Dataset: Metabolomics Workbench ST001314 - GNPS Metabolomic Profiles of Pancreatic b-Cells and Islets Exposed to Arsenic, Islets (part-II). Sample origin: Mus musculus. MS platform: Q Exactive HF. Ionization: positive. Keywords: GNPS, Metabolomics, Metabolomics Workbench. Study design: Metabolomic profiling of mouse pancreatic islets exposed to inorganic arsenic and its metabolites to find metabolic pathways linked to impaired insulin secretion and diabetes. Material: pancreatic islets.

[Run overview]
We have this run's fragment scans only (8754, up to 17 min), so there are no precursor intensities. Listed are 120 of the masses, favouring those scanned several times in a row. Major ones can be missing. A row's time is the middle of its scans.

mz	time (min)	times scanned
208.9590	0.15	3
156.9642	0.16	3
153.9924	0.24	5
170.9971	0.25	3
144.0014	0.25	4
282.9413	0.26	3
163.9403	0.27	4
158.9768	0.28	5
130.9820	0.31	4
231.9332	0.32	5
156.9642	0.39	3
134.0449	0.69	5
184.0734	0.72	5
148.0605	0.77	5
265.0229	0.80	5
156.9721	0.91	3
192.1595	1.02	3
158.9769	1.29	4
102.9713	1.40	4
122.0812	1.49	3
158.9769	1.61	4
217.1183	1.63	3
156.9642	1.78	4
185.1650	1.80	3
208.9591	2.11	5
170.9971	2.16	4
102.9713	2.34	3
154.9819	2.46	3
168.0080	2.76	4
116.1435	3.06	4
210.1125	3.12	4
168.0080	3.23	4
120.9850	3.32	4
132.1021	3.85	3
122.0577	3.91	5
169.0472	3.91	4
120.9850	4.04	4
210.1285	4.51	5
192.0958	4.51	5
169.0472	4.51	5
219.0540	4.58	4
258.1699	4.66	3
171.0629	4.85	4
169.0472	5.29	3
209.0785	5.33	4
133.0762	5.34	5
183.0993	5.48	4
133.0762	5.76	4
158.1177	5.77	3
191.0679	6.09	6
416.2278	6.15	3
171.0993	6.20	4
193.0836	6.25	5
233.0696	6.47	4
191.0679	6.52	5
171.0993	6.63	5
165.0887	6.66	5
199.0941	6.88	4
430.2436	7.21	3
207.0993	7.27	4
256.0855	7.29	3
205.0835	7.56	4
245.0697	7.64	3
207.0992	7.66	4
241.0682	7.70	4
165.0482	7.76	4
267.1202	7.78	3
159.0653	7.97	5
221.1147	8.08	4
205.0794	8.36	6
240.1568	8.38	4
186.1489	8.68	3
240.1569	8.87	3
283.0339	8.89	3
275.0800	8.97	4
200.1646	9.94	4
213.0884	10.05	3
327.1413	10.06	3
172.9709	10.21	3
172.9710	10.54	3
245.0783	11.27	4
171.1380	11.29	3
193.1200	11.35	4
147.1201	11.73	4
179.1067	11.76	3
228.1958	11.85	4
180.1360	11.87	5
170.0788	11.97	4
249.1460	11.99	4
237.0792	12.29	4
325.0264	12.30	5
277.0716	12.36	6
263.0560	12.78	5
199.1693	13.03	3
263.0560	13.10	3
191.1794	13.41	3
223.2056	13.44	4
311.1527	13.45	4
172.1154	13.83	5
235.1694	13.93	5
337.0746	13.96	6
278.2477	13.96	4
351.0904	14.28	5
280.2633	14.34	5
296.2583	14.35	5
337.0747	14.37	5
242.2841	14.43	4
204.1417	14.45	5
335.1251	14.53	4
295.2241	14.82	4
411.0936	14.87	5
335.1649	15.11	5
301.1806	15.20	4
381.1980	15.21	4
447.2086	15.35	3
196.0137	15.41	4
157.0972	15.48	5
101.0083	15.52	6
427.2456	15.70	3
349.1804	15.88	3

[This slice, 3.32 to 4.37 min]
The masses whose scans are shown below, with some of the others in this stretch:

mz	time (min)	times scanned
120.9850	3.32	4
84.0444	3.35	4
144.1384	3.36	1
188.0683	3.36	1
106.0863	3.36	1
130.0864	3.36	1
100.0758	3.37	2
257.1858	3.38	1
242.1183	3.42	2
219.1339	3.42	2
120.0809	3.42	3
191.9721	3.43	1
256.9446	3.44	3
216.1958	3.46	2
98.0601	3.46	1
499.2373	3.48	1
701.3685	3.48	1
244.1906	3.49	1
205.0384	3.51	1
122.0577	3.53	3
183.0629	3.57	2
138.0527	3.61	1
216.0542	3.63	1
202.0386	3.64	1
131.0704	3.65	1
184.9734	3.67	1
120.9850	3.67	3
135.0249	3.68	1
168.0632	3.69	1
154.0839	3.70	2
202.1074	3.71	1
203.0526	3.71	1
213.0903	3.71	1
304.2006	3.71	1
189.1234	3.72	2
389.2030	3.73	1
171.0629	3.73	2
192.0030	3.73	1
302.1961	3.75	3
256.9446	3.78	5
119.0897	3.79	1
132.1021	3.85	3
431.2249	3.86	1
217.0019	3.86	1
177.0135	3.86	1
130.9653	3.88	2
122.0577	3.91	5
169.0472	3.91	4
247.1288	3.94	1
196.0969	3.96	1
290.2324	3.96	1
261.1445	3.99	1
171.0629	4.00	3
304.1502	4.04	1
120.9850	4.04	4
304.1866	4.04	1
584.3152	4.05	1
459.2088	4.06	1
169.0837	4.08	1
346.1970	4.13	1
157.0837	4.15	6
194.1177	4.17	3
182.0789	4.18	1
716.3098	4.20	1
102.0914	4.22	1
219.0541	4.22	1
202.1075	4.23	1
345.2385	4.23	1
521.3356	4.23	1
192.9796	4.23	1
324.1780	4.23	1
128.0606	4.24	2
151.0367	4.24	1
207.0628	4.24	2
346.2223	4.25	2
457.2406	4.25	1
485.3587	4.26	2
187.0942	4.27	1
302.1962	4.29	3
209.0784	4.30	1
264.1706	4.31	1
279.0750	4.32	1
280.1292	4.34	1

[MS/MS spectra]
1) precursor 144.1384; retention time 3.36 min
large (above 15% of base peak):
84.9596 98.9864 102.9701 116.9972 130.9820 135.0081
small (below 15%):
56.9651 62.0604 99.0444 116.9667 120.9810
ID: Tentative composition C8H18NO+. The call may need more than this one scan. Much of the strong signal is not assigned to this ion.

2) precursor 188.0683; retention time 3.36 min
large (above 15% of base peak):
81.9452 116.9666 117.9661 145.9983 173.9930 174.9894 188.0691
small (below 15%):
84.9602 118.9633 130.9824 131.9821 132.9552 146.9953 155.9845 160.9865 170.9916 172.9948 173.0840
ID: Tentative composition C9H11NNaO2+. This ion alone may not settle the call. Much of the strong signal is not assigned to this ion.

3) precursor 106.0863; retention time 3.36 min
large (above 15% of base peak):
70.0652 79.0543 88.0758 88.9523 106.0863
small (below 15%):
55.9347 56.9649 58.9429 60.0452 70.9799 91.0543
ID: Composition C4H12NO2+; not identified further. This ion alone may not settle the call.

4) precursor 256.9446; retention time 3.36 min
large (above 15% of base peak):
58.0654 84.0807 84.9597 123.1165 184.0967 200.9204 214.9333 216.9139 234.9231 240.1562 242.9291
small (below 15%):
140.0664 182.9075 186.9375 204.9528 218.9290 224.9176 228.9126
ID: Likely inorganic or metal-containing ion. Estimated probability 0.80.

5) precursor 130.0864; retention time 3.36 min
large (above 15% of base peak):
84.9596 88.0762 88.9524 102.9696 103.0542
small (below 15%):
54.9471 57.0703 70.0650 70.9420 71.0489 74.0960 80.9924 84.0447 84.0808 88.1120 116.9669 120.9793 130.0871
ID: Likely formula C6H11NO2 ([M+H]+, ion C6H12NO2+). Much of the strong signal is not assigned to this ion.

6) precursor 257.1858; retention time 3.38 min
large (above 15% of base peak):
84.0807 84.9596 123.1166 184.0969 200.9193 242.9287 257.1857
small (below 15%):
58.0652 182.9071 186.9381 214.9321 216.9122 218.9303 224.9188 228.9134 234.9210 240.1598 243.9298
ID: Likely formula C13H24N2O3 ([M+H]+, ion C13H25N2O3+).

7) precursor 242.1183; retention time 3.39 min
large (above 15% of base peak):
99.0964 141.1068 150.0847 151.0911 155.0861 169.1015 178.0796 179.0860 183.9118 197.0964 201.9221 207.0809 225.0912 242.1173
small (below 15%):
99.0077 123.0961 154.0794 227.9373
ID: Neutral losses: NH3 to 225.0912, H2O + NH3 to 207.0809, CH3NO to 197.0964. Formula: undetermined. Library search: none.

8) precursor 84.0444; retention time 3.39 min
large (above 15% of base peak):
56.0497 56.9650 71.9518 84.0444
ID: Composition C4H6NO+; not identified further. This ion alone may not settle the call.

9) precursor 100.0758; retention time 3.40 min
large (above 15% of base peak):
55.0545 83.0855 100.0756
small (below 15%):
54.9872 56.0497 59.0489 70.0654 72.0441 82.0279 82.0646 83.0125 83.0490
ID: Composition C5H10NO+; not identified further. May be an in-source fragment.

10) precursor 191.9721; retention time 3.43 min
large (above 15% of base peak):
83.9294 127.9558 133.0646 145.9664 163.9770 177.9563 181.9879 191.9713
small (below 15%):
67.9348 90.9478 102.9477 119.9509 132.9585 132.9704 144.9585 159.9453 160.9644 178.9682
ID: Likely inorganic or metal-containing ion. Estimated probability 0.80.

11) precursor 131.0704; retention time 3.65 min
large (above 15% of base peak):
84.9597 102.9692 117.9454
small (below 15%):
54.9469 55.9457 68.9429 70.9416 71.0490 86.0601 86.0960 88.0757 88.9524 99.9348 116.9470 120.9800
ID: Neutral losses: C2H4O2 to 71.0490. Formula: undetermined. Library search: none.

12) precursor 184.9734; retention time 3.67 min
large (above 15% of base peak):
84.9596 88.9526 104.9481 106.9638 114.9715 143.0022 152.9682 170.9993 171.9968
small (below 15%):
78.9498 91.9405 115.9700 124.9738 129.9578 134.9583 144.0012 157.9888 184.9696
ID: Likely inorganic or metal-containing ion. Estimated probability 0.80.

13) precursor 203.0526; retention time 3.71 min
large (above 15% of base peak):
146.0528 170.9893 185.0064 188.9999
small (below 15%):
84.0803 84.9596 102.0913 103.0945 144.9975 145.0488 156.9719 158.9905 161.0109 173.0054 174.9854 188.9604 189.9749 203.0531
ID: Tentative composition C6H12NaO6+. The call may need more than this one scan. Much of the strong signal is not assigned to this ion.

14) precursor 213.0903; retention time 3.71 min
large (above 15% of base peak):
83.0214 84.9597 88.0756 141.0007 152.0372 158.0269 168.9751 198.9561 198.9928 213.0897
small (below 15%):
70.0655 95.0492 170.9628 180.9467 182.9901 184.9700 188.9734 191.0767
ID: Tentatively 2-[2-(2-hydroxyethylamino)ethylamino]ethanesulfonic acid, O=S(=O)(O)CCNCCNCCO or a related isomer (C6H16N2O4S, [M+H]+).

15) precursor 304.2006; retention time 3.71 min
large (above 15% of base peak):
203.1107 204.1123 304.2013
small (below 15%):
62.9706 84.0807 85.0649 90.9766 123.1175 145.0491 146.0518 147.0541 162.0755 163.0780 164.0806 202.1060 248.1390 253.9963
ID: Formula: undetermined. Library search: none.

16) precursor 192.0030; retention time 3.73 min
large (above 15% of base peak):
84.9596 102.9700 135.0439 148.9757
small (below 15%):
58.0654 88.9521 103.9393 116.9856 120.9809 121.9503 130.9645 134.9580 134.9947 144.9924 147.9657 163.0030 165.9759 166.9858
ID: Likely inorganic or metal-containing ion. Estimated probability 0.80.

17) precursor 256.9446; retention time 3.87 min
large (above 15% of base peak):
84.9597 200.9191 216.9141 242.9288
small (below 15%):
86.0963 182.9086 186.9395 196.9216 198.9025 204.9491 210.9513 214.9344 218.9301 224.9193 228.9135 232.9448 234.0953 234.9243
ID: Likely inorganic or metal-containing ion. Estimated probability 0.80.

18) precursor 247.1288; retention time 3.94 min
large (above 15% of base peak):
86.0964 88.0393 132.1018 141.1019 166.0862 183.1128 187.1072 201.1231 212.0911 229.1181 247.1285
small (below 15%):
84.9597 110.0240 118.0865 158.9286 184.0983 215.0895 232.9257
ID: Likely formula C10H18N2O5 ([M+H]+, ion C10H19N2O5+). Estimated probability 0.96. Likely class: Carboxylic acids and derivatives.
Annotated peaks:
  86.0964 C5H12N+
  88.0393 C3H6NO2+
  110.0240 C5H4NO2+
  118.0865 C5H12NO2+
  132.1018 C6H14NO2+
  141.1019 C7H13N2O+
  166.0862 C9H12NO2+
  183.1128 C9H15N2O2+
  187.1072 C8H15N2O3+
  201.1231 C9H17N2O3+
  212.0911 C10H14NO4+
  229.1181 C10H17N2O4+
  247.1285 C10H19N2O5+ (precursor)

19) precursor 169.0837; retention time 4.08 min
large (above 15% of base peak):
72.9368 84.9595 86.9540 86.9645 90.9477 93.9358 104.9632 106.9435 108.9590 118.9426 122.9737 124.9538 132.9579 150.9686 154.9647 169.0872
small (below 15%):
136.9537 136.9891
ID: Likely inorganic or metal-containing ion. Estimated probability 0.80.

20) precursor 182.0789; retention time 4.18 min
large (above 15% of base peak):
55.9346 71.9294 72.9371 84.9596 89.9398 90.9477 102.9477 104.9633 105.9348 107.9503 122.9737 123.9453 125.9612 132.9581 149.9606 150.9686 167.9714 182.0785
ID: Likely inorganic or metal-containing ion. Estimated probability 0.80.

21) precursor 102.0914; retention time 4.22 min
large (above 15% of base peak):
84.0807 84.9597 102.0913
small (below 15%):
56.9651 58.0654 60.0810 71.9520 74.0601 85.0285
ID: Tentative composition C5H12NO+. Much of the strong signal is not assigned to this ion.

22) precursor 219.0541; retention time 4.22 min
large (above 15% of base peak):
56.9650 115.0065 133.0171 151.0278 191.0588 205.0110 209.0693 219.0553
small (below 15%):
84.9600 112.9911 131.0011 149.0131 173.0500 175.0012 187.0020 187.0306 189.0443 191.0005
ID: Likely calcium adduct ion: CaC7H15O5+. Estimated probability 0.96.

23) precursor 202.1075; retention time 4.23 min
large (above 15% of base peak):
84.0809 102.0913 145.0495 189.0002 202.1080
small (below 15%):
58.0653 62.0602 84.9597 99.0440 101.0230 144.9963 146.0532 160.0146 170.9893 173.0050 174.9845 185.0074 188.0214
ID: Tentative composition C9H16NO4+. May be an in-source fragment. Estimated probability 0.87.
Annotated peaks:
  58.0653 C3H8N+
  84.0809 C5H10N+
  99.0440 C5H7O2+
  101.0230 C4H5O3+
  102.0913 C5H12NO+
  145.0495 C6H9O4+
  202.1080 C9H16NO4+ (precursor)

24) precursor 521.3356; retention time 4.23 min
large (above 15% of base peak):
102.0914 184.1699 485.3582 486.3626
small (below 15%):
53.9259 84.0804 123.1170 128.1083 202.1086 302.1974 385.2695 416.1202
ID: Neutral losses: HCl to 485.3582. Formula: undetermined. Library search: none.

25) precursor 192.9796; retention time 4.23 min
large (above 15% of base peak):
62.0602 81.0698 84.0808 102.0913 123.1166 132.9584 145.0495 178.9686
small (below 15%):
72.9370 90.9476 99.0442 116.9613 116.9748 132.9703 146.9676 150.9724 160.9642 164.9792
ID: Likely inorganic or metal-containing ion. A better scan would help confirm this. Estimated probability 0.78.

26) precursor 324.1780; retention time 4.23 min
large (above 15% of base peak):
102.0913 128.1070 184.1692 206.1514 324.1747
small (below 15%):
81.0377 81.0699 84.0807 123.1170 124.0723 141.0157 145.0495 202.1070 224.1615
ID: Candidate ion formulas, none certain: C15H27NNaO5+ 0.10. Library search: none.

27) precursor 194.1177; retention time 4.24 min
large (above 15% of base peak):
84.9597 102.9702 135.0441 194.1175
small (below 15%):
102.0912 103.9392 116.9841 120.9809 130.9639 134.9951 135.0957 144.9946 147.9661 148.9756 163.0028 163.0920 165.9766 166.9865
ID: Tentative composition C11H16NO2+. The call may need more than this one scan. Much of the strong signal is not assigned to this ion.

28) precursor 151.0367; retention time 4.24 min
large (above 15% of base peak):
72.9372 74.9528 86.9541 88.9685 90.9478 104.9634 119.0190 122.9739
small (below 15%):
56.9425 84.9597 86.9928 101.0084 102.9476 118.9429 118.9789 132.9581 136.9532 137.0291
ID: Likely inorganic or metal-containing ion. Estimated probability 0.80.

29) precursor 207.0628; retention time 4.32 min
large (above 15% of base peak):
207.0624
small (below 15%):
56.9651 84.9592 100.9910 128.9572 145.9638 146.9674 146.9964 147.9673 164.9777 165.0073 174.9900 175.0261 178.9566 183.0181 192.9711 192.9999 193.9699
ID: Tentative composition C9H12NaO4+. This ion alone may not settle the call.

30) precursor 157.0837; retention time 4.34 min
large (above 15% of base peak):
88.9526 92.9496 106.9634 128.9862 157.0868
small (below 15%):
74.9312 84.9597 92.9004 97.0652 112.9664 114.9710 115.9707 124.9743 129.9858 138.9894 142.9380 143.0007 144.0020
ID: Likely inorganic or metal-containing ion. A better scan would help confirm this. Estimated probability 0.78.

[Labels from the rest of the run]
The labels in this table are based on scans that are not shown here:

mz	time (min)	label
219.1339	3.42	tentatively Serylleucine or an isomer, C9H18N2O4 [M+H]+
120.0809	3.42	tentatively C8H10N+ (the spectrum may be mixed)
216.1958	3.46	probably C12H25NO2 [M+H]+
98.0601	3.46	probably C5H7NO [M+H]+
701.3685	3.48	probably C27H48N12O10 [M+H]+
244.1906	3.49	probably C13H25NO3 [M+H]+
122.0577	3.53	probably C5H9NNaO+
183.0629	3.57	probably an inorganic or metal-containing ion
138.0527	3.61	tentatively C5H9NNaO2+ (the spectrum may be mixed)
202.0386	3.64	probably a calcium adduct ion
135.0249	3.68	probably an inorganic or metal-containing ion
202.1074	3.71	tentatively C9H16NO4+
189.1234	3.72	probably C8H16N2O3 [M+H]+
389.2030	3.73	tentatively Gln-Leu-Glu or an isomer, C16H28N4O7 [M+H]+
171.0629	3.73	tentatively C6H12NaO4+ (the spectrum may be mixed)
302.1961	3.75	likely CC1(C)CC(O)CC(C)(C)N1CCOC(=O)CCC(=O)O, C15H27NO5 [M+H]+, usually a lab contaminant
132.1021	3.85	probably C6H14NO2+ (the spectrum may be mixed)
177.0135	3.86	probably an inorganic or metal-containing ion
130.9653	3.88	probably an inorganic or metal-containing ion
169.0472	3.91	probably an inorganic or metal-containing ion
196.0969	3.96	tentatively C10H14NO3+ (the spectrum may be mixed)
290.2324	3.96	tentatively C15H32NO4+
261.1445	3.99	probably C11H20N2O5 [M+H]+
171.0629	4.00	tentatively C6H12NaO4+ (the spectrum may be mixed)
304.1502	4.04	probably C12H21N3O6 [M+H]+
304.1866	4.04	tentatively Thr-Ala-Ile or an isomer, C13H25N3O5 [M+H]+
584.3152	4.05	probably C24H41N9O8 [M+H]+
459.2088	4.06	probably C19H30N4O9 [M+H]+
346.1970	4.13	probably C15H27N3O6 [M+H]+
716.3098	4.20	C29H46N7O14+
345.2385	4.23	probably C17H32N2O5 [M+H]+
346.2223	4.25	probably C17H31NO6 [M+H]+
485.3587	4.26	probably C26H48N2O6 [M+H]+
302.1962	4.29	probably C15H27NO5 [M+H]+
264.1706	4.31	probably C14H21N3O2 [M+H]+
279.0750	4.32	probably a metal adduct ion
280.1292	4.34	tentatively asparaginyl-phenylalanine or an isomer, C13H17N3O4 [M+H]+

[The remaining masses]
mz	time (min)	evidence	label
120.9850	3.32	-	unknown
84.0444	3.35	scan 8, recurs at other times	probably C4H6NO+ (perhaps background, or a peak's tail)
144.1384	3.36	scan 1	tentatively C8H18NO+ (the spectrum may be mixed)
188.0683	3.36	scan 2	tentatively C9H11NNaO2+ (the spectrum may be mixed)
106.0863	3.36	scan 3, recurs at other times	probably C4H12NO2+ (perhaps background, or a peak's tail)
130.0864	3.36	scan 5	probably C6H11NO2 [M+H]+ (the spectrum may be mixed)
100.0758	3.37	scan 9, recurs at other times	probably C5H10NO+ (perhaps background, or a peak's tail)
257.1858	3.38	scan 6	probably C13H24N2O3 [M+H]+
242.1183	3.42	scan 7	unknown
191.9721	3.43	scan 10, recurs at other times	probably an inorganic or metal-containing ion (perhaps background, or a peak's tail)
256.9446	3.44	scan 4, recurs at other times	probably an inorganic or metal-containing ion (perhaps background, or a peak's tail)
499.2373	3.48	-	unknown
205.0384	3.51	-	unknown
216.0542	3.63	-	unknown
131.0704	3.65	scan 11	unknown
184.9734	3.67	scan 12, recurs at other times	probably an inorganic or metal-containing ion (perhaps background, or a peak's tail)
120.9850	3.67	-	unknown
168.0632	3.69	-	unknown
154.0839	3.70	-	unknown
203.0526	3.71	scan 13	tentatively C6H12NaO6+ (the spectrum may be mixed)
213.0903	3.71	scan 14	tentatively 2-[2-(2-hydroxyethylamino)ethylamino]ethanesulfonic acid or an isomer, C6H16N2O4S [M+H]+, usually a lab contaminant
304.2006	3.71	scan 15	unknown
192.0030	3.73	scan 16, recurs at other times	probably an inorganic or metal-containing ion (perhaps background, or a peak's tail)
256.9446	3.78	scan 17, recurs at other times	probably an inorganic or metal-containing ion (perhaps background, or a peak's tail)
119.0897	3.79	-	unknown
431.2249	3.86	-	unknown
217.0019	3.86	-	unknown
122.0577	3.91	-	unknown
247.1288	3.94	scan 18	probably C10H18N2O5 [M+H]+
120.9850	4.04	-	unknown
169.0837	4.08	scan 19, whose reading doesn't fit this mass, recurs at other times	unknown (perhaps background, or a peak's tail)
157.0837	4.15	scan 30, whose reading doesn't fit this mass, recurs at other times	unknown (perhaps background, or a peak's tail)
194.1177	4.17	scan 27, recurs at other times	tentatively C11H16NO2+ (the spectrum may be mixed) (perhaps background, or a peak's tail)
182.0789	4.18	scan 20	probably an inorganic or metal-containing ion
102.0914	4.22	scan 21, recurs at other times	tentatively C5H12NO+ (the spectrum may be mixed) (perhaps background, or a peak's tail)
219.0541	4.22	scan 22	probably a calcium adduct ion
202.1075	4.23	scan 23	tentatively C9H16NO4+
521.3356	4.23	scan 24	unknown
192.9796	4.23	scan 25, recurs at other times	probably an inorganic or metal-containing ion (perhaps background, or a peak's tail)
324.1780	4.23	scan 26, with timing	probably [M+Na]+ of the molecule that gives 302.1962 (C15H27NO5)
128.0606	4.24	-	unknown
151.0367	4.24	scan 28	probably an inorganic or metal-containing ion
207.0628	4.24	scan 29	tentatively C9H12NaO4+
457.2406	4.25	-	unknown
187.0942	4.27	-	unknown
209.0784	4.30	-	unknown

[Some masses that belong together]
- At 4.29 min, 2 masses probably come from one molecule, C15H27NO5: 302.1962 [M+H]+ and 324.1780 [M+Na]+.